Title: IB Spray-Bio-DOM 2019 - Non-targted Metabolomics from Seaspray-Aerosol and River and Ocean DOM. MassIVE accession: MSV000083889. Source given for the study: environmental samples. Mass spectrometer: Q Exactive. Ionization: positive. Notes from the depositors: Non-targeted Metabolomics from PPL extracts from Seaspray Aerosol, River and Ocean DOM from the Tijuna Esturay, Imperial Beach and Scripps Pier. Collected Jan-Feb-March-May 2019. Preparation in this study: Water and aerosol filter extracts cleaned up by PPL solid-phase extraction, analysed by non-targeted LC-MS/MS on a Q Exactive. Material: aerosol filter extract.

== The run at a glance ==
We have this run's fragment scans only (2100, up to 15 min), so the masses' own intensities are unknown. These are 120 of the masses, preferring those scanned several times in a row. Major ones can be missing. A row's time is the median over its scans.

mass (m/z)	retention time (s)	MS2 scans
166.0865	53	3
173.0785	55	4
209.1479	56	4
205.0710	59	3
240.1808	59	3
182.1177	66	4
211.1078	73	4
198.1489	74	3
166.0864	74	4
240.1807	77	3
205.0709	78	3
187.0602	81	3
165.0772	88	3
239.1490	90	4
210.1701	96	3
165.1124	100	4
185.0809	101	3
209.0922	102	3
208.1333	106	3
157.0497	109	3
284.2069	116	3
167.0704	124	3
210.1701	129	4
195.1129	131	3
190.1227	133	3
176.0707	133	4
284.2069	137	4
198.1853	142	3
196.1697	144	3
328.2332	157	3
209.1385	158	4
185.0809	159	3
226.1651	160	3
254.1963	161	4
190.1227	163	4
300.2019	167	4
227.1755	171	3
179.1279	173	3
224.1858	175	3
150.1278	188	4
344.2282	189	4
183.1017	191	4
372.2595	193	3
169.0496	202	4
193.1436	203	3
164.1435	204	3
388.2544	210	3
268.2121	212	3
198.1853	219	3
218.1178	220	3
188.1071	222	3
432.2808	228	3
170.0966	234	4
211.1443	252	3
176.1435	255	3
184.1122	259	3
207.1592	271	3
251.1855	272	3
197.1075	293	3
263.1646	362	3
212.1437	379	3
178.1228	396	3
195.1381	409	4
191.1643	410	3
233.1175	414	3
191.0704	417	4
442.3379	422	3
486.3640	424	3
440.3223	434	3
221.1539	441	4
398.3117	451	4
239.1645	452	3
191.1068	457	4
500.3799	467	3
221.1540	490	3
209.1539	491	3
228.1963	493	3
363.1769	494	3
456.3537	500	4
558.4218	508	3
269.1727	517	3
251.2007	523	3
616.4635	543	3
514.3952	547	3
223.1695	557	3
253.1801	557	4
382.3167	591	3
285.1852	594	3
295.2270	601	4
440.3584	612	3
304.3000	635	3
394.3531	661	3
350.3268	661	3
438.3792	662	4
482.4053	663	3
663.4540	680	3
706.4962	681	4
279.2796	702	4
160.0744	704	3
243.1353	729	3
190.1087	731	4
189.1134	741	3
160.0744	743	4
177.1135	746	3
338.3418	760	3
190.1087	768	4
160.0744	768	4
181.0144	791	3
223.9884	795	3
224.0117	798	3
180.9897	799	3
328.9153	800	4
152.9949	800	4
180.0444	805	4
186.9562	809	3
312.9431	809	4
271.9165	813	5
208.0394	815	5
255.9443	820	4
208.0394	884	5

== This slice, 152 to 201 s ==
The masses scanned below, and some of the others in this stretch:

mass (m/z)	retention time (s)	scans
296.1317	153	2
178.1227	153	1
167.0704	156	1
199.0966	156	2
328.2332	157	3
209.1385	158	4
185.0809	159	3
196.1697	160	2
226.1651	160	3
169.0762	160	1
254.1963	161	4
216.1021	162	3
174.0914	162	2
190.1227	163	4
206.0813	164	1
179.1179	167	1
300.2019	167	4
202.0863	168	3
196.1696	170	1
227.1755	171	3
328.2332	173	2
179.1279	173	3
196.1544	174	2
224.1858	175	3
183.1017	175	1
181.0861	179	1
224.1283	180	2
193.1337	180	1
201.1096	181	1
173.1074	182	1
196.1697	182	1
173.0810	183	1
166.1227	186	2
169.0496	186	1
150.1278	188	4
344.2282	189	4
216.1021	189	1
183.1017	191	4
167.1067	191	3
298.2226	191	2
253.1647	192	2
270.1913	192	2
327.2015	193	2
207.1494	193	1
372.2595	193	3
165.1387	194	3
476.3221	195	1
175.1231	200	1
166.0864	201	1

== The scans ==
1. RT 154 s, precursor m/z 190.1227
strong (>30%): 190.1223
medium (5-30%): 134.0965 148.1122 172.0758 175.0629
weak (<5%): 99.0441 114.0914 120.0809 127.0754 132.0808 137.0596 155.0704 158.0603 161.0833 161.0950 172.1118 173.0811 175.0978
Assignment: The ion is C12H16NO+.
Assigned peaks: 114.0914 C6H12NO+ loss of C6H4 | 120.0809 C8H10N+ loss of C4H6O | 132.0808 C9H10N+ loss of C3H6O | 134.0965 C9H12N+ loss of C3H4O | 148.1122 C10H14N+ loss of C2H2O | 161.0833 C10H11NO+• | 172.1118 C12H14N+ loss of H2O | 190.1223 C12H16NO+ (precursor)

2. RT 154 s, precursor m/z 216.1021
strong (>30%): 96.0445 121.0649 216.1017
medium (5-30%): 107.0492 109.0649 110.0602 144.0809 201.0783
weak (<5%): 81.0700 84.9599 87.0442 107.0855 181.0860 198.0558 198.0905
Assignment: The ion is C13H14NO2+.
Assigned peaks: 87.0442 C4H7O2+ | 96.0445 C5H6NO+ | 107.0492 C7H7O+ | 109.0649 C7H9O+ | 110.0602 C6H8NO+ | 121.0649 C8H9O+ loss of C5H5NO | 144.0809 C10H10N+ loss of C3H4O2 | 216.1017 C13H14NO2+ (precursor)

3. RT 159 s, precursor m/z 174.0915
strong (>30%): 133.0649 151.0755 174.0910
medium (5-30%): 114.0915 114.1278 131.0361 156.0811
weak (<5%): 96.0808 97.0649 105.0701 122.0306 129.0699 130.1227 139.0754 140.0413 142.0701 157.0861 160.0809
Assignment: The ion is C11H12NO+.
Assigned peaks: 97.0649 C6H9O+ loss of C5H3N | 105.0701 C8H9+ loss of C3H3NO | 129.0699 C10H9+ loss of CH3NO | 131.0361 C8H5NO+• | 133.0649 C9H9O+ loss of C2H3N | 156.0811 C11H10N+ loss of H2O | 174.0910 C11H12NO+ (precursor)

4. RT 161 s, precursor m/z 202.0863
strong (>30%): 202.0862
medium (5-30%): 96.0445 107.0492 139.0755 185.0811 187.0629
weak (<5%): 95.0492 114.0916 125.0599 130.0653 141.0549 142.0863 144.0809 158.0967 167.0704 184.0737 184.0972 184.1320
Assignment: The ion is C12H12NO2+.
Assigned peaks: 95.0492 C6H7O+ | 96.0445 C5H6NO+ | 107.0492 C7H7O+ loss of C5H5NO | 125.0599 C7H9O2+ loss of C5H3N | 130.0653 C9H8N+ loss of C3H4O2 | 144.0809 C10H10N+ loss of C2H2O2 | 158.0967 C11H12N+ loss of CO2 | 187.0629 C11H9NO2+• | 202.0862 C12H12NO2+ (precursor)

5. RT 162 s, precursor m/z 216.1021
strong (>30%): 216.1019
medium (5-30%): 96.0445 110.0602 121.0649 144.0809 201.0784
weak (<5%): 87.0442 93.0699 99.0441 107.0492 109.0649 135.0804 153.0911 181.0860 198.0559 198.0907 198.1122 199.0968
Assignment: The ion is C13H14NO2+.
Assigned peaks: 87.0442 C4H7O2+ | 93.0699 C7H9+ | 96.0445 C5H6NO+ | 99.0441 C5H7O2+ | 107.0492 C7H7O+ | 109.0649 C7H9O+ | 110.0602 C6H8NO+ | 121.0649 C8H9O+ loss of C5H5NO | 135.0804 C9H11O+ loss of C4H3NO | 144.0809 C10H10N+ loss of C3H4O2 | 198.0907 C13H12NO+ loss of H2O | 201.0784 C12H11NO2+• | 216.1019 C13H14NO2+ (precursor)

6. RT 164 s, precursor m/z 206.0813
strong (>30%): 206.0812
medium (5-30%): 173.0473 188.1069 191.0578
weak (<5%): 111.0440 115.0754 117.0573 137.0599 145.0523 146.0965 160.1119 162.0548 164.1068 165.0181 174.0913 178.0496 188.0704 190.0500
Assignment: C11H12NO3+; most likely C11H11NO3 as [M+H]+. No structure assigned.
Assigned peaks: 137.0599 C8H9O2+ loss of C3H3NO | 145.0523 C9H7NO+• | 173.0473 C10H7NO2+• | 178.0496 C9H8NO3+ loss of C2H4 | 188.0704 C11H10NO2+ loss of H2O | 190.0500 C10H8NO3+ loss of CH4 | 191.0578 C10H9NO3+• | 206.0812 C11H12NO3+ (precursor)

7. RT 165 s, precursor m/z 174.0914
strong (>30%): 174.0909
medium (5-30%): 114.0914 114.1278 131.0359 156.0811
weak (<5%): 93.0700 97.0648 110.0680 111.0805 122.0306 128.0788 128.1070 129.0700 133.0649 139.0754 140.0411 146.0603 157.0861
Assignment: The ion is C11H12NO+.
Assigned peaks: 93.0700 C7H9+ loss of C4H3NO | 97.0648 C6H9O+ loss of C5H3N | 129.0700 C10H9+ loss of CH3NO | 131.0359 C8H5NO+• | 133.0649 C9H9O+ loss of C2H3N | 146.0603 C9H8NO+ loss of C2H4 | 156.0811 C11H10N+ loss of H2O | 174.0909 C11H12NO+ (precursor)

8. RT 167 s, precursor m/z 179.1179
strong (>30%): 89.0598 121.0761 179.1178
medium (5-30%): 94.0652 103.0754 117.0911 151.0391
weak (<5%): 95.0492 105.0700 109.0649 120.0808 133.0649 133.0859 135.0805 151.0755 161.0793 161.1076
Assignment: The ion is C10H15N2O+.
Assigned peaks: 94.0652 C6H8N+ loss of C4H7NO | 95.0492 C6H7O+ loss of C4H8N2 | 105.0700 C8H9+ loss of C2H6N2O | 120.0808 C8H10N+ loss of C2H5NO | 121.0761 C7H9N2+ loss of C3H6O | 133.0649 C9H9O+ loss of CH6N2 | 179.1178 C10H15N2O+ (precursor)

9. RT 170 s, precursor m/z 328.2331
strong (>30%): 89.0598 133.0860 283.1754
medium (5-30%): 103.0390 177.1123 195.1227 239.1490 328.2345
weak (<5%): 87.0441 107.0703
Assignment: Tentatively CCOCCOCCOCCOCCOCCOCCO (C14H30O7, [M+NH4]+). Likely class: Organooxygen compounds.
Assigned peaks: 89.0598 C4H9O2+ | 103.0390 C4H7O3+ | 133.0860 C6H13O3+ | 177.1123 C8H17O4+ | 195.1227 C8H19O5+ | 239.1490 C10H23O6+ loss of C4H11NO | 283.1754 C12H27O7+ loss of C2H7N | 328.2345 C14H34NO7+ (precursor)
Ranked candidates for C14H30O7 [M+NH4]+: CCOCCOCCOCCOCCOCCOCCO, p=0.63 | not listed, p=0.37

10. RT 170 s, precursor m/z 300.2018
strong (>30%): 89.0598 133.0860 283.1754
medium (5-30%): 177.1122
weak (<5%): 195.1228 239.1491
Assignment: [M+NH4]+ of C12H26O7, probably Hexaethylene glycol, OCCOCCOCCOCCOCCOCCO. Likely class: Organooxygen compounds.
Assigned peaks: 89.0598 C4H9O2+ (*CCOCCO) | 133.0860 C6H13O3+ (*CCOCCOCCO) | 195.1228 C8H19O5+ (*OCCOCCOCCOCCO) | 283.1754 C12H27O7+ loss of NH3
Ranked candidates for C12H26O7 [M+NH4]+: Hexaethylene glycol, OCCOCCOCCOCCOCCOCCO, p=0.77 | not listed, p=0.23

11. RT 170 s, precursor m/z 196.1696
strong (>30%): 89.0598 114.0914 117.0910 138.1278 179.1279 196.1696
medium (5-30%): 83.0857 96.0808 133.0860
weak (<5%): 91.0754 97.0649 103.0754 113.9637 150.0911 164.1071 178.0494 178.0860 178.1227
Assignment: The ion is C12H22NO+. Much of the strong signal is not assigned to this ion.

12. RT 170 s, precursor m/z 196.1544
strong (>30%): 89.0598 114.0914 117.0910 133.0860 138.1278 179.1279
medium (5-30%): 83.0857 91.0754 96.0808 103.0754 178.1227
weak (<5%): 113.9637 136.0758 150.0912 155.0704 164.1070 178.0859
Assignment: The ion is C8H22NO4+. Likely class: Organooxygen compounds.
Assigned peaks: 83.0857 C6H11+ | 89.0598 C4H9O2+ | 91.0754 C4H11O2+ | 103.0754 C5H11O2+ | 117.0910 C6H13O2+ | 133.0860 C6H13O3+ | 179.1279 C8H19O4+ loss of NH3

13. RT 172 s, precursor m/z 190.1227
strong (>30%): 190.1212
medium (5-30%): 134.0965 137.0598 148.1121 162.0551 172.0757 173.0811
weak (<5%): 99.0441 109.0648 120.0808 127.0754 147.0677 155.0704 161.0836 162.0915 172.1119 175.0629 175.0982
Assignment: Losses from the precursor: H2O to 172.1119, C2H2O to 148.1121. Small ions: 172.1119 C12H14N+, 148.1121 C10H14N+, 134.0965 C9H12N+, 120.0808 C8H10N+, 109.0648 C7H9O+. Often a marker: 120.0808 (phenylalanine immonium); isomers are possible.

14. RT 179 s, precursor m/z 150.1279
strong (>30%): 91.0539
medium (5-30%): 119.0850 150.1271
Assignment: The ion is C10H16N+. Likely class: Benzene and substituted derivatives.
Assigned peaks: 91.0539 C7H7+ loss of C3H9N | 119.0850 C9H11+ loss of CH5N | 150.1271 C10H16N+ (precursor)

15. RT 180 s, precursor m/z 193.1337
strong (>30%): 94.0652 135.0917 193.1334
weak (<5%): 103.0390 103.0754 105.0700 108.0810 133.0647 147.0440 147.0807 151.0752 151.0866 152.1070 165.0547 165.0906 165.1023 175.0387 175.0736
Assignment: C11H17N2O+; most likely C11H16N2O as [M+H]+. No structure assigned.
Assigned peaks: 94.0652 C6H8N+ loss of C5H9NO | 105.0700 C8H9+ loss of C3H8N2O | 108.0810 C7H10N+ loss of C4H7NO | 133.0647 C9H9O+ loss of C2H8N2 | 135.0917 C8H11N2+ loss of C3H6O | 147.0807 C10H11O+ loss of CH6N2 | 151.0866 C8H11N2O+ loss of C3H6 | 152.1070 C9H14NO+ loss of C2H3N | 165.1023 C9H13N2O+ loss of C2H4 | 193.1334 C11H17N2O+ (precursor)
Ranked candidates for C11H16N2O [M+H]+: 4-(2,4,6-trimethylpyrimidin-5-yl)butan-2-one, CC(=O)CCc1c(C)nc(C)nc1C, p=0.18 | 2,3,5-trimethyl-6-(prop-2-enoxymethyl)pyrazine, C=CCOCc1nc(C)c(C)nc1C, p=0.06 | not listed, p=0.76

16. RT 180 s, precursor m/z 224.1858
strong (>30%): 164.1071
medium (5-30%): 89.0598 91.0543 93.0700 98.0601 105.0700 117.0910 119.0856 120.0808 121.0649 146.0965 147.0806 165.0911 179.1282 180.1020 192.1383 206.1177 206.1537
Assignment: The ion is C10H26NO4+. A better scan would help confirm this.

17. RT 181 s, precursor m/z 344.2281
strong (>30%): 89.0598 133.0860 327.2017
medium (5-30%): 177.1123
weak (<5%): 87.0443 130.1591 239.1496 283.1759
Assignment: Tentatively heptaethylene glycol, OCCOCCOCCOCCOCCOCCOCCO (C14H30O8, [M+NH4]+). Likely class: Organooxygen compounds.
Assigned peaks: 87.0443 C4H7O2+ | 89.0598 C4H9O2+ | 133.0860 C6H13O3+ | 177.1123 C8H17O4+ | 327.2017 C14H31O8+ loss of NH3
Ranked candidates for C14H30O8 [M+NH4]+: heptaethylene glycol, OCCOCCOCCOCCOCCOCCOCCO, p=0.56 | not listed, p=0.44

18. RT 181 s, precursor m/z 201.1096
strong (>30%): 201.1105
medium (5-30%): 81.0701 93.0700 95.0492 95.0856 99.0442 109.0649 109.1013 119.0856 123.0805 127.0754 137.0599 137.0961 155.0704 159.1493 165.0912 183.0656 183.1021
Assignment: The ion is C8H18NaO4+. Another ion of the same compound would help confirm this.

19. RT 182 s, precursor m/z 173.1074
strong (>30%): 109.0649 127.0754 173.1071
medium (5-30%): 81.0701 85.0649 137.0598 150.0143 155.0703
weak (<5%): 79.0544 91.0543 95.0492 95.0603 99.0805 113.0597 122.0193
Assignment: Tentative composition C11H13N2+. This spectrum alone may not be enough to confirm it. Much of the strong signal is not assigned to this ion.

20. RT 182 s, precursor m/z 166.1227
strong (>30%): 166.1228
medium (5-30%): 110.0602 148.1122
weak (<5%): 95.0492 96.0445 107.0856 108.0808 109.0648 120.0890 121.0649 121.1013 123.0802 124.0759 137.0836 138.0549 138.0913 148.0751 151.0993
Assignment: The ion is C10H16NO+.
Assigned peaks: 95.0492 C6H7O+ loss of C4H9N | 96.0445 C5H6NO+ loss of C5H10 | 107.0856 C8H11+ loss of C2H5NO | 108.0808 C7H10N+ loss of C3H6O | 109.0648 C7H9O+ loss of C3H7N | 110.0602 C6H8NO+ loss of C4H8 | 121.0649 C8H9O+ loss of C2H7N | 123.0802 C8H11O+ loss of C2H5N | 124.0759 C7H10NO+ loss of C3H6 | 137.0836 C8H11NO+• | 138.0913 C8H12NO+ loss of C2H4 | 148.1122 C10H14N+ loss of H2O | 151.0993 C9H13NO+• | 166.1228 C10H16NO+ (precursor)

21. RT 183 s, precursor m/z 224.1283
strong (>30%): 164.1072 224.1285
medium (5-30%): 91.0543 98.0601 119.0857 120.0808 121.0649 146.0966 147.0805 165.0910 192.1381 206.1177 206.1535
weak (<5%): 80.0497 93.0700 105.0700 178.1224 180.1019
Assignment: The ion is C12H18NO3+.
Assigned peaks: 80.0497 C5H6N+ | 91.0543 C7H7+ | 93.0700 C7H9+ | 98.0601 C5H8NO+ | 105.0700 C8H9+ | 119.0857 C9H11+ | 120.0808 C8H10N+ | 121.0649 C8H9O+ | 146.0966 C10H12N+ loss of C2H6O3 | 147.0805 C10H11O+ loss of C2H7NO2 | 164.1072 C10H14NO+ loss of C2H4O2 | 165.0910 C10H13O2+ loss of C2H5NO | 178.1224 C11H16NO+ loss of CH2O2 | 180.1019 C10H14NO2+ loss of C2H4O | 206.1177 C12H16NO2+ loss of H2O | 224.1285 C12H18NO3+ (precursor)

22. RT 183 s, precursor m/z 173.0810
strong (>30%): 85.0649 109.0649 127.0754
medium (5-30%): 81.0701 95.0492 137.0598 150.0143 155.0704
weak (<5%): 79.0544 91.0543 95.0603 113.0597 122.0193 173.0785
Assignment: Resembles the [M+H]+ spectrum of 3-Methylglutaric acid (CC(CC(=O)O)CC(=O)O, m/z 147.0652); the precursor differs by +C2H2. Ion C8H13O4+, neutral C8H12O4. Suggests C2H2 more (two carbons and a double bond). The scaffold is a hypothesis.
Assigned peaks: 81.0701 C6H9+ loss of C2H4O4 | 85.0649 C5H9O+ loss of C3H4O3 | 91.0543 C7H7+ | 95.0492 C6H7O+ loss of C2H6O3 | 109.0649 C7H9O+ loss of CH2O2 + H2O | 127.0754 C7H11O2+ loss of CH2O2 | 155.0704 C8H11O3+ loss of H2O

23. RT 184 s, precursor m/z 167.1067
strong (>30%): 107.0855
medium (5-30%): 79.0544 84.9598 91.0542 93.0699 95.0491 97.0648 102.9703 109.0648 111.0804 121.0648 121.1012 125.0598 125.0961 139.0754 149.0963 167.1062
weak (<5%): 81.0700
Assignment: The ion is C10H15O2+.
Assigned peaks: 79.0544 C6H7+ loss of C4H8O2 | 81.0700 C6H9+ loss of C4H6O2 | 91.0542 C7H7+ loss of C3H8O2 | 93.0699 C7H9+ loss of C3H6O2 | 95.0491 C6H7O+ loss of C4H8O | 97.0648 C6H9O+ loss of C4H6O | 107.0855 C8H11+ loss of C2H4O2 | 109.0648 C7H9O+ loss of C3H6O | 111.0804 C7H11O+ loss of C3H4O | 121.0648 C8H9O+ loss of C2H6O | 125.0598 C7H9O2+ loss of C3H6 | 125.0961 C8H13O+ loss of C2H2O | 139.0754 C8H11O2+ loss of C2H4 | 149.0963 C10H13O+ loss of H2O | 167.1062 C10H15O2+ (precursor)

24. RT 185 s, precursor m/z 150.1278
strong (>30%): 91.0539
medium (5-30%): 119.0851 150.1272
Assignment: The ion is C10H16N+.
Assigned peaks: 91.0539 C7H7+ loss of C3H9N | 119.0851 C9H11+ loss of CH5N | 150.1272 C10H16N+ (precursor)

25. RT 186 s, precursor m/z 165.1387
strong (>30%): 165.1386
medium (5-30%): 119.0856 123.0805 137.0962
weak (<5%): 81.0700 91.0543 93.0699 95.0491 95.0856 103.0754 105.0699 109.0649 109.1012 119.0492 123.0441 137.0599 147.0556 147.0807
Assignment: Small ions: 119.0856 C9H11+, 109.1012 C8H13+, 105.0699 C8H9+, 95.0856 C7H11+, 93.0699 C7H9+, 91.0543 C7H7+, 81.0700 C6H9+. Often a marker: 91.0543 (benzyl or tropylium); isomers are possible.

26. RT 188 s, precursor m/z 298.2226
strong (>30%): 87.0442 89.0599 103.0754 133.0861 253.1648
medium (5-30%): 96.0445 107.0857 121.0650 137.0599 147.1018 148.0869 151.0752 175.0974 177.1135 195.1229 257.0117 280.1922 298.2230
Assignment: C13H32NO6+; most likely C13H28O6 as [M+NH4]+. No structure assigned. Likely class: Organooxygen compounds.
Assigned peaks: 87.0442 C4H7O2+ | 89.0599 C4H9O2+ | 103.0754 C5H11O2+ | 107.0857 C8H11+ | 121.0650 C8H9O+ | 133.0861 C6H13O3+ | 137.0599 C8H9O2+ | 147.1018 C7H15O3+ | 151.0752 C9H11O2+ | 195.1229 C8H19O5+ | 253.1648 C11H25O6+ loss of C2H7N | 298.2230 C13H32NO6+ (precursor)

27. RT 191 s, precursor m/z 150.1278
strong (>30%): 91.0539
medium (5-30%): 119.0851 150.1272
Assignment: The ion is C10H16N+. Likely class: Benzene and substituted derivatives.
Assigned peaks: 91.0539 C7H7+ loss of C3H9N | 119.0851 C9H11+ loss of CH5N | 150.1272 C10H16N+ (precursor)

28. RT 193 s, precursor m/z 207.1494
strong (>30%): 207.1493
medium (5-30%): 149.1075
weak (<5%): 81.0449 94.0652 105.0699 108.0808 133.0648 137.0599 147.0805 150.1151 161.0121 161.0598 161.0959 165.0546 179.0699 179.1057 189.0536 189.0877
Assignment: C12H19N2O+; most likely C12H18N2O as [M+H]+. No structure assigned.
Assigned peaks: 81.0449 C4H5N2+ | 94.0652 C6H8N+ | 105.0699 C8H9+ | 108.0808 C7H10N+ loss of C5H9NO | 133.0648 C9H9O+ loss of C3H10N2 | 147.0805 C10H11O+ loss of C2H8N2 | 149.1075 C9H13N2+ loss of C3H6O | 161.0959 C11H13O+ loss of CH6N2 | 207.1493 C12H19N2O+ (precursor)

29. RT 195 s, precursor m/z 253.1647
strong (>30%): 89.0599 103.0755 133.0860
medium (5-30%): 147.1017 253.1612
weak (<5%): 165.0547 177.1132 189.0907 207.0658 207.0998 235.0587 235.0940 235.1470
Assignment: [M+H]+ of C11H24O6, probably 2,5,8,11,14-Pentaoxahexadecan-16-ol, COCCOCCOCCOCCOCCO. Likely class: Organooxygen compounds.
Assigned peaks: 89.0599 C4H9O2+ | 103.0755 C5H11O2+ (*CCOCCOC) | 133.0860 C6H13O3+ | 147.1017 C7H15O3+ (*CCOCCOCCOC) | 177.1132 C8H17O4+ loss of C3H8O2
Ranked candidates for C11H24O6 [M+H]+: 2,5,8,11,14-Pentaoxahexadecan-16-ol, COCCOCCOCCOCCOCCO, p=0.81 | not listed, p=0.19

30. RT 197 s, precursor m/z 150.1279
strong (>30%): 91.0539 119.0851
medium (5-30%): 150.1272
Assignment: The ion is C10H16N+.
Assigned peaks: 91.0539 C7H7+ loss of C3H9N | 119.0851 C9H11+ loss of CH5N | 150.1272 C10H16N+ (precursor)

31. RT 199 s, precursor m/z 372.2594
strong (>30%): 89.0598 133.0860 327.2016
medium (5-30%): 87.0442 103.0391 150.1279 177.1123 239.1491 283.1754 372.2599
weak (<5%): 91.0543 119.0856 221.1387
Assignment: Tentative composition C16H38NO8+. Likely class: Organooxygen compounds.
Assigned peaks: 87.0442 C4H7O2+ | 89.0598 C4H9O2+ | 91.0543 C7H7+ | 103.0391 C4H7O3+ | 119.0856 C9H11+ | 133.0860 C6H13O3+ | 150.1279 C10H16N+ | 177.1123 C8H17O4+ | 239.1491 C10H23O6+ | 283.1754 C12H27O7+ loss of C4H11NO | 327.2016 C14H31O8+ loss of C2H7N | 372.2599 C16H38NO8+ (precursor)

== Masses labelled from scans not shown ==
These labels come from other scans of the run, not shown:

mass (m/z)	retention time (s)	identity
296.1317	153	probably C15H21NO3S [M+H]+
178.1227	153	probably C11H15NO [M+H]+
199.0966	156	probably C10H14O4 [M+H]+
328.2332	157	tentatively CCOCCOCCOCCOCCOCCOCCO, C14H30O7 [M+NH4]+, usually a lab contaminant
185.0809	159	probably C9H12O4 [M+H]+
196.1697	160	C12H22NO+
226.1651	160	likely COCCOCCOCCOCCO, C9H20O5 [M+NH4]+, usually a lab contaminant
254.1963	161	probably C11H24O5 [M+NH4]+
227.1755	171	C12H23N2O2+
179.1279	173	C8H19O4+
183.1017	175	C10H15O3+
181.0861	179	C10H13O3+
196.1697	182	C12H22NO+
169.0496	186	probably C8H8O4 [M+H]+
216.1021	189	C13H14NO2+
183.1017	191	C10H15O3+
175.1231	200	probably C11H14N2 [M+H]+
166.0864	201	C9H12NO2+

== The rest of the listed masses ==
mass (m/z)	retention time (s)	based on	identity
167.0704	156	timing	probably [M+H-H2O]+ of the molecule that gives 185.0809 (C9H12O4)
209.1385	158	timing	probably [M+H]+ of the molecule that gives 226.1651 (likely COCCOCCOCCOCCO), usually a lab contaminant
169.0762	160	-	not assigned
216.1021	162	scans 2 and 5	C13H14NO2+
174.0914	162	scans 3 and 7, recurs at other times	C11H12NO+ (perhaps background, or a peak's tail)
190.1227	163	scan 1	C12H16NO+
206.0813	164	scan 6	probably C11H11NO3 [M+H]+
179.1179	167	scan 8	C10H15N2O+
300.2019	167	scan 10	likely Hexaethylene glycol, C12H26O7 [M+NH4]+, usually a lab contaminant
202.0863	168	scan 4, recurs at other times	C12H12NO2+ (perhaps background, or a peak's tail)
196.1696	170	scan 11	probably C12H22NO+ (the spectrum may be mixed)
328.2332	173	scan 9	tentatively CCOCCOCCOCCOCCOCCOCCO, C14H30O7 [M+NH4]+, usually a lab contaminant
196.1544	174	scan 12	C8H22NO4+
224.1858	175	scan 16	probably C10H26NO4+
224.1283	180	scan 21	C12H18NO3+
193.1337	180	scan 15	probably C11H16N2O [M+H]+
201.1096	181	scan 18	probably C8H18NaO4+
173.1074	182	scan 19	tentatively C11H13N2+ (the spectrum may be mixed)
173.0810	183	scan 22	probably C8H12O4 [M+H]+
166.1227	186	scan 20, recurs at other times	C10H16NO+ (perhaps background, or a peak's tail)
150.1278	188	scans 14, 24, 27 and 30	C10H16N+
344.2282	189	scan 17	tentatively heptaethylene glycol, C14H30O8 [M+NH4]+, usually a lab contaminant
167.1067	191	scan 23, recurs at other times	C10H15O2+ (perhaps background, or a peak's tail)
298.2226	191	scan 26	probably C13H28O6 [M+NH4]+
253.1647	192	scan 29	likely 2,5,8,11,14-Pentaoxahexadecan-16-ol, C11H24O6 [M+H]+, usually a lab contaminant
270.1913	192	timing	probably [M+NH4]+ of the molecule that gives 253.1647 (likely 2,5,8,11,14-Pentaoxahexadecan-16-ol), usually a lab contaminant
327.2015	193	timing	probably [M+H]+ of the molecule that gives 344.2282 (tentatively heptaethylene glycol), usually a lab contaminant
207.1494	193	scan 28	probably C12H18N2O [M+H]+
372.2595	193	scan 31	tentatively C16H38NO8+, in a PEG-type series, so probably a contaminant
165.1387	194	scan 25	not assigned
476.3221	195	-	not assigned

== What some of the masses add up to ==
- At 159 s, 2 masses probably come from one molecule, C9H12O4: 185.0809 [M+H]+ and 167.0704 [M+H-H2O]+.
- At 160 s, 2 masses probably come from one molecule, likely COCCOCCOCCOCCO (C9H20O5), usually a lab contaminant: 226.1651 [M+NH4]+ and 209.1385 [M+H]+.
- At 189 s, 2 masses probably come from one molecule, tentatively heptaethylene glycol (C14H30O8), usually a lab contaminant: 344.2282 [M+NH4]+ and 327.2015 [M+H]+.
- At 192 s, 2 masses probably come from one molecule, likely 2,5,8,11,14-Pentaoxahexadecan-16-ol (C11H24O6), usually a lab contaminant: 253.1647 [M+H]+ and 270.1913 [M+NH4]+.